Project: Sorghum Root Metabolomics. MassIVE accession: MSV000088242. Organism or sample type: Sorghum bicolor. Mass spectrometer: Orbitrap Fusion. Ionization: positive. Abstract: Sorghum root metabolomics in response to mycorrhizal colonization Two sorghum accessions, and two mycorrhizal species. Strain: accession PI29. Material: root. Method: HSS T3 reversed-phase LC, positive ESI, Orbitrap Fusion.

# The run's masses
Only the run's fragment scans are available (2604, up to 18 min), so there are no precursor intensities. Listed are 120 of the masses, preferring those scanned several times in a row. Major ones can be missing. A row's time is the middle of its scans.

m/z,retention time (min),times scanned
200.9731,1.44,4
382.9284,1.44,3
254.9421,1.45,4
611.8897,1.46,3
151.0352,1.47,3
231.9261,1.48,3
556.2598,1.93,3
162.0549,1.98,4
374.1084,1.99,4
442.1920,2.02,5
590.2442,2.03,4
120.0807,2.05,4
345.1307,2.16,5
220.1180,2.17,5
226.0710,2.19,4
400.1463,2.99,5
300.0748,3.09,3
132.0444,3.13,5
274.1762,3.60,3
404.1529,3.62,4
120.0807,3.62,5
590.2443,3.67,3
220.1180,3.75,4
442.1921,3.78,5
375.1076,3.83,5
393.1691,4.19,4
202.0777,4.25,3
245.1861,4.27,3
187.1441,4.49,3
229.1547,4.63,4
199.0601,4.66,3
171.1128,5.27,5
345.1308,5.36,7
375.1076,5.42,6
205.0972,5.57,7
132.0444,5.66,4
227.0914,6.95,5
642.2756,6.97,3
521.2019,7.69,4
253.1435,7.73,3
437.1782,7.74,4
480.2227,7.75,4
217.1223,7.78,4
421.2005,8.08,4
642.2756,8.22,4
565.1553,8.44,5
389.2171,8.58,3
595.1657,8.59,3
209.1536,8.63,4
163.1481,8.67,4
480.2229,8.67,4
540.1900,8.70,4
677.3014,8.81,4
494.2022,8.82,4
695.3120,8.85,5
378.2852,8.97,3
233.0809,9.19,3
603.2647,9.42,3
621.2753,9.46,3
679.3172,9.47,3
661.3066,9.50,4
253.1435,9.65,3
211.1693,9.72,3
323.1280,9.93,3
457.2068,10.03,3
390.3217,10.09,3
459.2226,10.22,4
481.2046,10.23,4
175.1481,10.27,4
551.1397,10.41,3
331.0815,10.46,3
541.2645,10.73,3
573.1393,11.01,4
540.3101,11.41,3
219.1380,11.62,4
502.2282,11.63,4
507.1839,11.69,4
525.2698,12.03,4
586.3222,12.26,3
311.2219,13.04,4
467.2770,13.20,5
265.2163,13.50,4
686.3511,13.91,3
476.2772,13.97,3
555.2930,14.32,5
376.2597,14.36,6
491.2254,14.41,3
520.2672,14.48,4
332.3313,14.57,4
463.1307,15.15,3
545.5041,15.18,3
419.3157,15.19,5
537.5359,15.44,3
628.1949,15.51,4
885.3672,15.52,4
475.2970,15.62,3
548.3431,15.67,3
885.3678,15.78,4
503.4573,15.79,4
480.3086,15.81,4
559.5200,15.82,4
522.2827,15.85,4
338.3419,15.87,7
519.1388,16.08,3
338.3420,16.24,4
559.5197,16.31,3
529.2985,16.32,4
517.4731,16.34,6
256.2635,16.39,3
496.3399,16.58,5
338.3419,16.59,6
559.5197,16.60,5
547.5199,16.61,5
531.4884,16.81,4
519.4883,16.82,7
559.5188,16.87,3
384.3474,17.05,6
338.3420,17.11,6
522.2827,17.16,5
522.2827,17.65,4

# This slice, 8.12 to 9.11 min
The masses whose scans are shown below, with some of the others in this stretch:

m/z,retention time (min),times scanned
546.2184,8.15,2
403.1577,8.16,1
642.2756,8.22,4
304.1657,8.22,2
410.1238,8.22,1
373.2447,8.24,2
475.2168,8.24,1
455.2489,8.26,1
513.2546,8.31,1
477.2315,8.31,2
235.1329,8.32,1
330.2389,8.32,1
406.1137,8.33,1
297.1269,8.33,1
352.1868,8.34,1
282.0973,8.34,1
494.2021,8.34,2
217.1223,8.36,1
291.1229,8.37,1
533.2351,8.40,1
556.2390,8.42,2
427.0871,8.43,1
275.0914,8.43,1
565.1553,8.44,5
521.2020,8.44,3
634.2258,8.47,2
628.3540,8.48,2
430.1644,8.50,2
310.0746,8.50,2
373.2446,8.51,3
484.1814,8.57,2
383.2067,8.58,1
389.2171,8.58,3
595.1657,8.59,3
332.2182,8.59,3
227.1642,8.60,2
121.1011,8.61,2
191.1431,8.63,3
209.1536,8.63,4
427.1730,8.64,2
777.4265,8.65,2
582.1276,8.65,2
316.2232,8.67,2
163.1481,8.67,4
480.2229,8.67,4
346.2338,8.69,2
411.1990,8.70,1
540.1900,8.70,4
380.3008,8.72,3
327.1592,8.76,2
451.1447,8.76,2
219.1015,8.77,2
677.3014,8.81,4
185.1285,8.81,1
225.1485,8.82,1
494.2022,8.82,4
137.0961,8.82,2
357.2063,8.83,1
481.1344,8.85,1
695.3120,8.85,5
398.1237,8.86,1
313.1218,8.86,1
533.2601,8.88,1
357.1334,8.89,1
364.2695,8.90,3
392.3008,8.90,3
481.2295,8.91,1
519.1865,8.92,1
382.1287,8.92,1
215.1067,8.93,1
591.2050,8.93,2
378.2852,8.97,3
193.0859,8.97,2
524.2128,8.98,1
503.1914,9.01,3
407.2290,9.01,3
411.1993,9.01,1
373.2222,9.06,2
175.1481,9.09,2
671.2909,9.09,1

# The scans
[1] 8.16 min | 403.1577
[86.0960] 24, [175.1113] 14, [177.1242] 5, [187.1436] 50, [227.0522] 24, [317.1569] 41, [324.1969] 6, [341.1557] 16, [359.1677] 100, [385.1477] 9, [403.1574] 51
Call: Ion C21H25FN2O3P+; neutral C21H24FN2O3P, RDBE 11; structure open.
Peak assignments:
86.0960 C5H12N+
403.1574 C21H25FN2O3P+ precursor

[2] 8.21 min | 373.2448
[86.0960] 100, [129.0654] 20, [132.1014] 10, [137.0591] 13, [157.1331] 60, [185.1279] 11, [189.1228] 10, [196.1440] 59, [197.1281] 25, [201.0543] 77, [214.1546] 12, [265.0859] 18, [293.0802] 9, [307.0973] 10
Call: Ion C17H33N4O5+, likely [M+H]+ of C17H32N4O5; structure open. Confidence 0.97.
Peak assignments:
86.0960 C5H12N+
129.0654 C5H9N2O2+
132.1014 C6H14NO2+
137.0591 C8H9O2+
157.1331 C8H17N2O+
185.1279 C9H17N2O2+
189.1228 C8H17N2O3+
196.1440 C10H18N3O+
197.1281 C10H17N2O2+
201.0543 C12H9O3+
214.1546 C10H20N3O2+

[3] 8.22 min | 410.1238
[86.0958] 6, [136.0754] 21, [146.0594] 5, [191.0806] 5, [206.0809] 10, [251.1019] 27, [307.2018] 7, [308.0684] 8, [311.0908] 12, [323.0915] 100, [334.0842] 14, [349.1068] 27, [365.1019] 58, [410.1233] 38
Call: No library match. No confident formula. Mass differences fit CH3NO to 365.1019. Fragments with one fitting formula: 136.0754 C8H10NO+, 86.0958 C5H12N+. Possible markers: 136.0754 (tyrosine immonium).

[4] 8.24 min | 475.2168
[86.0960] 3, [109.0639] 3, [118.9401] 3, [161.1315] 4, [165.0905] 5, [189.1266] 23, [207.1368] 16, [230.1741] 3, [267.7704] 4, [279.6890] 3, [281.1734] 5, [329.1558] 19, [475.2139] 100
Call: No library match. Candidate ion formulas, none certain: C21H32N4NaO7+ 0.09. Fragments with one fitting formula: 165.0905 C10H13O2+, 161.1315 C12H17+, 86.0960 C5H12N+.

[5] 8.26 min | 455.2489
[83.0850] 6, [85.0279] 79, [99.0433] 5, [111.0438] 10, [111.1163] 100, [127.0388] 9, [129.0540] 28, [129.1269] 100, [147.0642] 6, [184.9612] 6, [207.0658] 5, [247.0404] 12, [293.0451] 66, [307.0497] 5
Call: Ion C20H39O11+, likely [M+H]+ of C20H38O11; structure open. Confidence 0.95.
Peak assignments:
83.0850 C6H11+
85.0279 C4H5O2+
99.0433 C5H7O2+
111.0438 C6H7O2+
111.1163 C8H15+
127.0388 C6H7O3+
129.0540 C6H9O3+
129.1269 C8H17O+
147.0642 C6H11O4+

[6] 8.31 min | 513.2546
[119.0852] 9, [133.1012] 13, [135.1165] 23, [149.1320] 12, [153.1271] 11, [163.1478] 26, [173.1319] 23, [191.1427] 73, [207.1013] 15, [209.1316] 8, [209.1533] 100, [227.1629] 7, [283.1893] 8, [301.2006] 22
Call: Ion C22H41O13+; neutral C22H40O13, RDBE 3; structure open.
Peak assignments:
119.0852 C9H11+
133.1012 C10H13+
135.1165 C10H15+
149.1320 C11H17+
153.1271 C10H17O+
163.1478 C12H19+
173.1319 C13H17+
191.1427 C13H19O+
207.1013 C12H15O3+
209.1316 C16H17+
209.1533 C13H21O2+
227.1629 C13H23O3+
283.1893 C16H27O4+
301.2006 C16H29O5+

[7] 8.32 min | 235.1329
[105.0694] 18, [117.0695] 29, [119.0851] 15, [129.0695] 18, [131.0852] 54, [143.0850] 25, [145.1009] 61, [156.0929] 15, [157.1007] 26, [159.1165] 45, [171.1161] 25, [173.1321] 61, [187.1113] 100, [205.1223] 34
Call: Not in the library, but it fragments like Arglabin (C=C1C(=O)OC2C1CCC1(C)OC13CC=C(C)C23) offset by -12.0000 = -C. So [M+H]+ of C14H18O3. The formula is firmer than the structure.
Peak assignments:
105.0694 C8H9+
117.0695 C9H9+
119.0851 C9H11+
129.0695 C10H9+
131.0852 C10H11+
143.0850 C11H11+ (C3H8O3 lost)
145.1009 C11H13+ (C3H6O3 lost)
157.1007 C12H13+ (C2H6O3 lost)
159.1165 C12H15+ (C2H4O3 lost)
187.1113 C13H15O+ (CH4O2 lost)
205.1223 C13H17O2+ (CH2O lost)

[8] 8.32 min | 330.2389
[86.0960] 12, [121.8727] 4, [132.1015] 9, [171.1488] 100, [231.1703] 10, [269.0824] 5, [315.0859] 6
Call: Ion C16H32N3O4+, likely [M+H]+ of C16H31N3O4; structure open. Confidence 0.94.
Peak assignments:
86.0960 C5H12N+
132.1015 C6H14NO2+
171.1488 C9H19N2O+
231.1703 C11H23N2O3+ (C5H9NO lost)
Structure candidates for C16H31N3O4 [M+H]+, most likely first:
Val-Val-Ile, CCC(C)C(NC(=O)C(NC(=O)C(N)C(C)C)C(C)C)C(=O)O (25%)
Val-Val-Leu, CC(C)CC(NC(=O)C(NC(=O)C(N)C(C)C)C(C)C)C(=O)O (16%)
something else (59%)

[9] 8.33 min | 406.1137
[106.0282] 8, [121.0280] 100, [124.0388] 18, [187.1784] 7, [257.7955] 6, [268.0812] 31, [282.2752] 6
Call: Ion C19H20NO9+, likely [M+H]+ of C19H19NO9; structure open. Confidence 0.97.
Peak assignments:
106.0282 C6H4NO+
121.0280 C7H5O2+
124.0388 C6H6NO2+
268.0812 C12H14NO6+
Structure candidates for C19H19NO9 [M+H]+, most likely first:
O=C(OCC1OC(OC(=O)c2ccc(O)cc2)C(O)C(O)C1O)c1cccnc1 (in silico) (16%)
O=C(OCC1OC(OC(=O)c2cccnc2)C(O)C(O)C1O)c1ccc(O)cc1 (in silico) (3%)
something else (81%)

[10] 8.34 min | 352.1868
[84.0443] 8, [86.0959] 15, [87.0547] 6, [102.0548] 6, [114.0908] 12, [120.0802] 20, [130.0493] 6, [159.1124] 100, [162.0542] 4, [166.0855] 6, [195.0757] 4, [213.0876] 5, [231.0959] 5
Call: [M+H]+ of C17H25N3O5; a weak lead is Ser-Val-Phe, CC(C)C(NC(=O)C(N)CO)C(=O)NC(Cc1ccccc1)C(=O)O or something close to it. Confidence 0.51.
Peak assignments:
84.0443 C4H6NO+
86.0959 C5H12N+
87.0547 C3H7N2O+
102.0548 C4H8NO2+
114.0908 C6H12NO+
120.0802 C8H10N+
130.0493 C5H8NO3+
159.1124 C7H15N2O2+
162.0542 C9H8NO2+
166.0855 C9H12NO2+
195.0757 C9H11N2O3+
231.0959 C9H15N2O5+
Structure candidates for C17H25N3O5 [M+H]+, most likely first:
Ser-Val-Phe, CC(C)C(NC(=O)C(N)CO)C(=O)NC(Cc1ccccc1)C(=O)O (19%)
Val-Ser-Phe, CC(C)C(N)C(=O)NC(CO)C(=O)NC(Cc1ccccc1)C(=O)O (4%)
something else (77%)

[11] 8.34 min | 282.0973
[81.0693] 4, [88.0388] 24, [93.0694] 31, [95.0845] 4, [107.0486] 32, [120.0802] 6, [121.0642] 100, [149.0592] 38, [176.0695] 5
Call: Ion C13H16NO6+, likely [M+H]+ of C13H15NO6; structure open. Confidence 0.98.
Peak assignments:
81.0693 C6H9+
88.0388 C3H6NO2+
93.0694 C7H9+
95.0845 C7H11+
107.0486 C7H7O+
120.0802 C8H10N+
121.0642 C8H9O+
149.0592 C9H9O2+
176.0695 C10H10NO2+

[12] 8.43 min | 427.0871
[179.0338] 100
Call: Tentative composition C18H19O12+. Confidence 0.75.
Peak assignments:
179.0338 C9H7O4+
Structure candidates for C18H18O12 [M+H]+, most likely first:
O=C(O)CC(=O)OCC1OC(Oc2cc3ccc(=O)oc3cc2O)C(O)C(O)C1O (26%)
something else (74%)

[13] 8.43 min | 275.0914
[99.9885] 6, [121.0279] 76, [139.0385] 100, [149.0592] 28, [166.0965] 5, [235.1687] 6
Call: Tentatively Afzelechin, Oc1ccc(C2Oc3cc(O)cc(O)c3CC2O)cc1 (C15H14O5, [M+H]+). Confidence 0.58.
Peak assignments:
121.0279 C7H5O2+
139.0385 C7H7O3+
149.0592 C9H9O2+
Structure candidates for C15H14O5 [M+H]+, most likely first:
Afzelechin, Oc1ccc(C2Oc3cc(O)cc(O)c3CC2O)cc1 (58%)
Luteoliflavan, Oc1cc(O)c2c(c1)OC(c1ccc(O)c(O)c1)CC2 (6%)
3-(2,4,6-trihydroxyphenyl)-1-(4-hydroxyphenyl)-propan-1-one, O=C(CCc1c(O)cc(O)cc1O)c1ccc(O)cc1 (5%)
something else (31%)

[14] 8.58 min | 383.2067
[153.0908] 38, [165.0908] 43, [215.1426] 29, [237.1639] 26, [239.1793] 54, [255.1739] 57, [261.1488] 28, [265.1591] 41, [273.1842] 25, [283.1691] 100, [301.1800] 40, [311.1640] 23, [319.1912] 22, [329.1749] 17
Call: Ion C20H31O7+, likely [M+H]+ of C20H30O7; structure open. Confidence 0.85.
Peak assignments:
153.0908 C9H13O2+
165.0908 C10H13O2+
215.1426 C15H19O+
237.1639 C18H21+
239.1793 C18H23+
255.1739 C18H23O+
273.1842 C18H25O2+
283.1691 C19H23O2+
311.1640 C20H23O3+

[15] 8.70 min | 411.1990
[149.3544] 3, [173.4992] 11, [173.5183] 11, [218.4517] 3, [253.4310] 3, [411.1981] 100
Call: Ion formula C19H32NaO8+; adduct and structure open. Another ion of the same compound would help confirm this.

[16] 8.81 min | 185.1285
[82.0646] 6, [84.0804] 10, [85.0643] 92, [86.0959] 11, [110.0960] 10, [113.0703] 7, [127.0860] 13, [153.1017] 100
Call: Ion formula C9H17N2O2+; adduct and structure open. Confidence 1.00.
Peak assignments:
82.0646 C5H8N+
84.0804 C5H10N+
85.0643 C5H9O+
86.0959 C5H12N+ (C4H5NO2 lost)
110.0960 C7H12N+ (C2H5NO2 lost)
113.0703 C5H9N2O+ (C4H8O lost)
127.0860 C6H11N2O+ (C3H6O lost)
153.1017 C8H13N2O+ (CH4O lost)

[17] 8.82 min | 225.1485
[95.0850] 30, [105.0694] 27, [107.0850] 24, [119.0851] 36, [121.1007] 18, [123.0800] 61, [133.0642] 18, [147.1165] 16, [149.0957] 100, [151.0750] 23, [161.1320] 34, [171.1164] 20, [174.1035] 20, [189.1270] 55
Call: Ion C13H21O3+, likely [M+H]+ of C13H20O3; structure open. Confidence 0.96.
Peak assignments:
95.0850 C7H11+
105.0694 C8H9+
107.0850 C8H11+
119.0851 C9H11+
121.1007 C9H13+
123.0800 C8H11O+
147.1165 C11H15+ (C2H6O3 lost)
149.0957 C10H13O+ (C3H8O2 lost)
151.0750 C9H11O2+ (C4H10O lost)
161.1320 C12H17+ (CH2O2 + H2O lost)
171.1164 C13H15+ (3 H2O lost)
174.1035 C12H14O+•
189.1270 C13H17O+ (2 H2O lost)

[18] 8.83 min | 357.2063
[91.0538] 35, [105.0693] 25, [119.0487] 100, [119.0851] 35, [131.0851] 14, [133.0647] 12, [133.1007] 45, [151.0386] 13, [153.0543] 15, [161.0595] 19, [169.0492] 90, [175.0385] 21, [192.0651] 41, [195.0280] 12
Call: Ion formula C22H29O4+; adduct and structure open. Confidence 1.00. Likely class: Prenol lipids.
Peak assignments:
91.0538 C7H7+
105.0693 C8H9+
119.0487 C8H7O+
119.0851 C9H11+
131.0851 C10H11+
133.0647 C9H9O+
133.1007 C10H13+
151.0386 C8H7O3+
153.0543 C8H9O3+
161.0595 C10H9O2+
169.0492 C8H9O4+
175.0385 C10H7O3+
Structure candidates for C22H28O4 [M+H]+, most likely first:
C=C1CCCC23OC4=C(CC2(C)C(C)CCC13C)C(=O)C(OC)=CC4=O (6%)
Neodactyloquinone, C=C1CCCC2C1(C)CCC1(C)CC3=C(OC21C)C(=O)C=C(OC)C3=O (4%)
C=C1CCCC2=C1C(C)CC(C)C2(C)CC1=C(O)C(=O)C=C(OC)C1=O (4%)
COC1=CC(=O)C2=C(CC3(C)C(C)CCC45CC4(C)CCCC35O2)C1=O (3%)
something else (83%)

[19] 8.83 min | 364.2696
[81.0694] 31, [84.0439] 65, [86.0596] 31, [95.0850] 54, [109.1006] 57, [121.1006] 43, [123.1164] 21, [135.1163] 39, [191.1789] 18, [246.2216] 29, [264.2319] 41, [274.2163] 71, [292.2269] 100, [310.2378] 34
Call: Ion C18H38NO6+, likely [M+H]+ of C18H37NO6; structure open. Confidence 0.98.
Peak assignments:
81.0694 C6H9+
84.0439 C4H6NO+
86.0596 C4H8NO+
95.0850 C7H11+
109.1006 C8H13+
121.1006 C9H13+
123.1164 C9H15+
135.1163 C10H15+
191.1789 C14H23+
246.2216 C17H28N+
264.2319 C17H30NO+
274.2163 C18H28NO+
292.2269 C18H30NO2+
Structure candidates for C18H37NO6 [M+H]+, most likely first:
OCCCC(O)CCCCCCCCC(O)C1NC(CO)C(O)C1O (23%)
OCCCCC(O)CCCCCCCC(O)C1NC(CO)C(O)C1O (in silico) (6%)
OCCCC(O)C(O)CCCCCCCCC1NC(CO)C(O)C1O (4%)
something else (67%)

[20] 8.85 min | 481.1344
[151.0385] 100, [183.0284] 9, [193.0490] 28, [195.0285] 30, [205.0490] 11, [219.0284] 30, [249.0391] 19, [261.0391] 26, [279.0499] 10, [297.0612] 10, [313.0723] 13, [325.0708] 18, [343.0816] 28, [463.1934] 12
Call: Ion C22H25O12+, likely [M+H]+ of C22H24O12; structure open. Confidence 0.97.
Peak assignments:
151.0385 C8H7O3+
183.0284 C8H7O5+
193.0490 C10H9O4+
195.0285 C9H7O5+
205.0490 C11H9O4+
219.0284 C11H7O5+
249.0391 C12H9O6+
261.0391 C13H9O6+
279.0499 C13H11O7+

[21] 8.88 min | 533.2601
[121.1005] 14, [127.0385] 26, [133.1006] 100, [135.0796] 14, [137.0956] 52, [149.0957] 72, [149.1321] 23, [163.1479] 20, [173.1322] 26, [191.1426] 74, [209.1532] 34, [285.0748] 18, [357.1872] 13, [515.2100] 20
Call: Ion C25H41O12+, likely [M+H]+ of C25H40O12; structure open. Confidence 0.94. Likely class: Fatty Acyls.
Peak assignments:
121.1005 C9H13+
127.0385 C6H7O3+
133.1006 C10H13+
135.0796 C9H11O+
137.0956 C9H13O+
149.0957 C10H13O+
149.1321 C11H17+
163.1479 C12H19+
173.1322 C13H17+
191.1426 C13H19O+
209.1532 C13H21O2+
285.0748 C16H13O5+
Structure candidates for C25H40O12 [M+H]+, most likely first:
CC1=CC(=O)CC(C)(C)C1C=CC(C)OC1OC(CO)C(O)C(O)C1OC1OC(CO)C(O)C(O)C1O (12%)
CC1=CC(=O)CC(C)(C)C1C=CC(C)OC1OC(COC2OC(CO)C(O)C(O)C2O)C(O)C(O)C1O (11%)
something else (77%)

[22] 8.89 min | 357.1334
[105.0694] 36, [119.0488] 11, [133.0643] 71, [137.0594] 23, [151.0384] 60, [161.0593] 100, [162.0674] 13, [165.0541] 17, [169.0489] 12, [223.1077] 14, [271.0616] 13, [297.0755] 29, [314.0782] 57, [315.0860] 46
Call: Ion formula C20H21O6+; adduct and structure open. Confidence 0.99.
Peak assignments:
105.0694 C8H9+
119.0488 C8H7O+
133.0643 C9H9O+
137.0594 C8H9O2+
151.0384 C8H7O3+
161.0593 C10H9O2+
162.0674 C10H10O2+•
165.0541 C9H9O3+
169.0489 C8H9O4+
297.0755 C17H13O5+ (C3H8O lost)
314.0782 C17H14O6+•
315.0860 C17H15O6+ (C3H6 lost)

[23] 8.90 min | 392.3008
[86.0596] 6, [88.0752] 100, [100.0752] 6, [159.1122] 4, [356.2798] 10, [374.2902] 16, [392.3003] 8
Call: Ion C20H42NO6+, likely [M+H]+ of C20H41NO6; structure open. Confidence 0.90.
Peak assignments:
86.0596 C4H8NO+
88.0752 C4H10NO+
100.0752 C5H10NO+
392.3003 C20H42NO6+ precursor

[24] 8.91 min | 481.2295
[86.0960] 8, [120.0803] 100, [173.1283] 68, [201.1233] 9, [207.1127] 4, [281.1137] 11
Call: Ion C22H33N4O8+, likely [M+H]+ of C22H32N4O8; structure open. Confidence 1.00.
Peak assignments:
86.0960 C5H12N+
120.0803 C8H10N+
173.1283 C8H17N2O2+
201.1233 C9H17N2O3+
207.1127 C11H15N2O2+
Structure candidates for C22H32N4O8 [M+H]+, most likely first:
CC(C)CC(NC(=O)C(N)CO)C(=O)NC(Cc1ccccc1)C(=O)NC(CC(=O)O)C(=O)O (in silico) (15%)
CCC(C)C(NC(=O)C(N)CO)C(=O)NC(Cc1ccccc1)C(=O)NC(CC(=O)O)C(=O)O (in silico) (6%)
something else (79%)

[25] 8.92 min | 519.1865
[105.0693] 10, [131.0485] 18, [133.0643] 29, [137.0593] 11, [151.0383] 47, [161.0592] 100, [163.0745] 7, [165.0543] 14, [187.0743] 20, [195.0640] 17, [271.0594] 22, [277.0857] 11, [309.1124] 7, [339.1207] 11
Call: Appears at about the same time as scan 24, and together they fit one molecule, C22H32N4O8, as [M+H]+ there and [M+K]+ here. Without that clue: Ion formula C26H31O11+; adduct and structure open. Confidence 0.98.
Peak assignments:
105.0693 C8H9+
131.0485 C9H7O+
133.0643 C9H9O+
137.0593 C8H9O2+
151.0383 C8H7O3+
161.0592 C10H9O2+
163.0745 C10H11O2+
165.0543 C9H9O3+
187.0743 C12H11O2+
195.0640 C10H11O4+
271.0594 C15H11O5+
277.0857 C18H13O3+
339.1207 C20H19O5+

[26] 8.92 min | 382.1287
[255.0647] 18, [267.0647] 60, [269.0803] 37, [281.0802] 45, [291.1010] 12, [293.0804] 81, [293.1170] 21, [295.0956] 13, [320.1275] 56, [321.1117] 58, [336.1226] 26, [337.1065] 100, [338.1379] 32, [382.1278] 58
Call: Ion formula C21H20NO6+; adduct and structure open. Confidence 0.99.
Peak assignments:
255.0647 C15H11O4+
267.0647 C16H11O4+
269.0803 C16H13O4+
281.0802 C17H13O4+
291.1010 C19H15O3+ (C2H5NO3 lost)
293.0804 C18H13O4+ (C3H7NO2 lost)
293.1170 C19H17O3+ (C2H3NO3 lost)
295.0956 C18H15O4+ (C3H5NO2 lost)
320.1275 C20H18NO3+ (CH2O3 lost)
321.1117 C20H17O4+ (CH3NO2 lost)
336.1226 C20H18NO4+ (CH2O2 lost)
337.1065 C20H17O5+ (CH3NO lost)
338.1379 C20H20NO4+ (CO2 lost)
382.1278 C21H20NO6+ precursor

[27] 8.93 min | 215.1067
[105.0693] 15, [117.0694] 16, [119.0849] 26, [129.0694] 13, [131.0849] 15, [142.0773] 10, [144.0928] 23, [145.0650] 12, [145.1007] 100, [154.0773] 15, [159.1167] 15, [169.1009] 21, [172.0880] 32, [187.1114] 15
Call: Ion formula C14H15O2+; adduct and structure open. Confidence 1.00.
Peak assignments:
105.0693 C8H9+
117.0694 C9H9+ (C5H6O2 lost)
119.0849 C9H11+ (C5H4O2 lost)
129.0694 C10H9+ (C4H6O2 lost)
131.0849 C10H11+ (C4H4O2 lost)
142.0773 C11H10+•
144.0928 C11H12+•
145.0650 C10H9O+ (C4H6O lost)
145.1007 C11H13+ (C3H2O2 lost)
154.0773 C12H10+•
159.1167 C12H15+ (C2O2 lost)
169.1009 C13H13+ (CH2O2 lost)
172.0880 C12H12O+•
187.1114 C13H15O+ (CO lost)

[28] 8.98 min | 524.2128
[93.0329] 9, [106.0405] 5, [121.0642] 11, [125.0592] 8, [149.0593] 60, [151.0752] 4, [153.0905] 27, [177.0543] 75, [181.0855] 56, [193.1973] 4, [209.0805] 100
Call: Ion C25H34NO11+, likely [M+NH4]+ of C25H30O11; structure open. Confidence 0.91.
Peak assignments:
93.0329 C6H5O+
121.0642 C8H9O+
125.0592 C7H9O2+
149.0593 C9H9O2+
151.0752 C9H11O2+
153.0905 C9H13O2+
177.0543 C10H9O3+
181.0855 C10H13O3+
209.0805 C11H13O4+

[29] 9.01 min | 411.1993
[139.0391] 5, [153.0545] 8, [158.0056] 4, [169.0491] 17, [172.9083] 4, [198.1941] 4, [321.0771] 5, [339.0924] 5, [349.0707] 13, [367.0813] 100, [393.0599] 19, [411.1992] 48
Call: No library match. No confident formula. Fragments with one fitting formula: 169.0491 C8H9O4+, 153.0545 C8H9O3+.

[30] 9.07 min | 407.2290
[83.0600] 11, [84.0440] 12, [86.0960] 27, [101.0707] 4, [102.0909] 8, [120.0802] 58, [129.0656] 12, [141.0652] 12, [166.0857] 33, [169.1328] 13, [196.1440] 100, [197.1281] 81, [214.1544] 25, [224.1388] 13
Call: [M+H]+ of C20H30N4O5; a weak lead is Gln-Leu-Phe, CC(C)CC(NC(=O)C(N)CCC(N)=O)C(=O)NC(Cc1ccccc1)C(=O)O or something close to it. Confidence 0.52. Likely class: Polypeptides.
Peak assignments:
83.0600 C4H7N2+
84.0440 C4H6NO+
86.0960 C5H12N+
101.0707 C4H9N2O+
102.0909 C5H12NO+
120.0802 C8H10N+
129.0656 C5H9N2O2+
141.0652 C6H9N2O2+
166.0857 C9H12NO2+
169.1328 C9H17N2O+
196.1440 C10H18N3O+
197.1281 C10H17N2O2+
214.1544 C10H20N3O2+
224.1388 C11H18N3O2+
Structure candidates for C20H30N4O5 [M+H]+, most likely first:
Gln-Leu-Phe, CC(C)CC(NC(=O)C(N)CCC(N)=O)C(=O)NC(Cc1ccccc1)C(=O)O (43%)
Gln-Ile-Phe, CCC(C)C(NC(=O)C(N)CCC(N)=O)C(=O)NC(Cc1ccccc1)C(=O)O (12%)
something else (45%)

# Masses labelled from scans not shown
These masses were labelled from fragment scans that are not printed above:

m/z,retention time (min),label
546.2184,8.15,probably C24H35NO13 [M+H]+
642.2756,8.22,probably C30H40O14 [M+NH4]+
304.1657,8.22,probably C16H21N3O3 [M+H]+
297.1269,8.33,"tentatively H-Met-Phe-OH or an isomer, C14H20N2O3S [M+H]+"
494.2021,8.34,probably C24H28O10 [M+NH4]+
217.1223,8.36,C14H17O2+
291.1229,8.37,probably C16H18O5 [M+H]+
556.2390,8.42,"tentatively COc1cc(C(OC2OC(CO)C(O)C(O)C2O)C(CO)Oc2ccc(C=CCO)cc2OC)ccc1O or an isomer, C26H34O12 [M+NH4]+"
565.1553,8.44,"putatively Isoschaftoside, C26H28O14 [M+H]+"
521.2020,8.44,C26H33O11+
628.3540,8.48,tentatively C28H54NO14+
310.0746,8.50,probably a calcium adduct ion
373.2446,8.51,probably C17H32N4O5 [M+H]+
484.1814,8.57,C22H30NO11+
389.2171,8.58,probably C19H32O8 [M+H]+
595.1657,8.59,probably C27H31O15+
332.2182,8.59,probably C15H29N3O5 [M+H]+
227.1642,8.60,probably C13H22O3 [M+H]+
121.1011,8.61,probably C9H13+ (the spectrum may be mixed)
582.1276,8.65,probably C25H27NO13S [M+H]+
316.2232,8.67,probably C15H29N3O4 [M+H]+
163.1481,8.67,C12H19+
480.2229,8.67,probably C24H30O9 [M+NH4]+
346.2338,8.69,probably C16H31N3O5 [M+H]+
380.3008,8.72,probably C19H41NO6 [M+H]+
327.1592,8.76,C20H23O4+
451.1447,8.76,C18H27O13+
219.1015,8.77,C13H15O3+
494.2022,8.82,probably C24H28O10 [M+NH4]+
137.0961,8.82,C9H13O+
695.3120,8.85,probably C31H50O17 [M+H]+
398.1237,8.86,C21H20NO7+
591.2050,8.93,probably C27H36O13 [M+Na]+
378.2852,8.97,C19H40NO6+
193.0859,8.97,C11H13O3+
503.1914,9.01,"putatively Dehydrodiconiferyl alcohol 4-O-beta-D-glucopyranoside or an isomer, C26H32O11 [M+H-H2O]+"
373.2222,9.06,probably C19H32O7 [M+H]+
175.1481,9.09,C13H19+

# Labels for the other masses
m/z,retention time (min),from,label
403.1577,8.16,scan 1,C21H25FN2O3P+
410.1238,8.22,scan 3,unassigned
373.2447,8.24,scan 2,probably C17H32N4O5 [M+H]+
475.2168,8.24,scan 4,unassigned
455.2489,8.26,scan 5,probably C20H38O11 [M+H]+
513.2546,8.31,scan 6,C22H41O13+
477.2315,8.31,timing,probably [M+Na]+ of the molecule that gives 455.2489 (C20H38O11)
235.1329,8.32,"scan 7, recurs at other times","probably C14H18O3 [M+H]+ (perhaps background, or a peak's tail)"
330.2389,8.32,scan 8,probably C16H31N3O4 [M+H]+
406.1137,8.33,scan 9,probably C19H19NO9 [M+H]+
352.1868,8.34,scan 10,"tentatively Ser-Val-Phe or an isomer, C17H25N3O5 [M+H]+"
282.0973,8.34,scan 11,probably C13H15NO6 [M+H]+
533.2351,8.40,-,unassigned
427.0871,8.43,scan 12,tentatively C18H19O12+
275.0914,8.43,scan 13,"tentatively Afzelechin, C15H14O5 [M+H]+"
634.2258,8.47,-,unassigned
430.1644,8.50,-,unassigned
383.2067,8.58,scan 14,probably C20H30O7 [M+H]+
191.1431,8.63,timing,probably [M+H-2H2O]+ of the molecule that gives 227.1642 (C13H22O3)
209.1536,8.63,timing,probably [M+H-H2O]+ of the molecule that gives 227.1642 (C13H22O3)
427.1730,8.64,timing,probably [M+K]+ of the molecule that gives 389.2171 (C19H32O8)
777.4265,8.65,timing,probably [2M+H]+ of the molecule that gives 389.2171 (C19H32O8)
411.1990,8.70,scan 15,probably C19H32NaO8+
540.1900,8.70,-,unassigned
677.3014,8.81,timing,probably [M+H-H2O]+ of the molecule that gives 695.3120 (C31H50O17)
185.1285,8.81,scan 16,C9H17N2O2+
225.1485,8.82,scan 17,probably C13H20O3 [M+H]+
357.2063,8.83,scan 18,C22H29O4+
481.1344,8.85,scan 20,probably C22H24O12 [M+H]+
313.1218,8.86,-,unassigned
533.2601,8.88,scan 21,probably C25H40O12 [M+H]+
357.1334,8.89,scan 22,C20H21O6+
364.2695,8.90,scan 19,probably C18H37NO6 [M+H]+
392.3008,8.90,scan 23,probably C20H41NO6 [M+H]+
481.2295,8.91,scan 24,probably C22H32N4O8 [M+H]+
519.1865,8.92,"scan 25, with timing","C26H31O11+, though it may just be [M+K]+ of the molecule that gives 481.2295 (C22H32N4O8)"
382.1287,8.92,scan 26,C21H20NO6+
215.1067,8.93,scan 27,C14H15O2+
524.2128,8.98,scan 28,probably C25H30O11 [M+NH4]+
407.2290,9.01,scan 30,"tentatively Gln-Leu-Phe or an isomer, C20H30N4O5 [M+H]+"
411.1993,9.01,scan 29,unassigned
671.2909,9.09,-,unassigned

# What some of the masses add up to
- At 8.26 min, 2 masses probably come from one molecule, C20H38O11: 455.2489 [M+H]+ and 477.2315 [M+Na]+.
- At 8.58 min, 3 masses probably come from one molecule, C19H32O8: 389.2171 [M+H]+, 427.1730 [M+K]+ and 777.4265 [2M+H]+.
- At 8.60 min, 3 masses probably come from one molecule, C13H22O3: 227.1642 [M+H]+, 209.1536 [M+H-H2O]+ and 191.1431 [M+H-2H2O]+.
- At 8.85 min, 2 masses probably come from one molecule, C31H50O17: 695.3120 [M+H]+ and 677.3014 [M+H-H2O]+.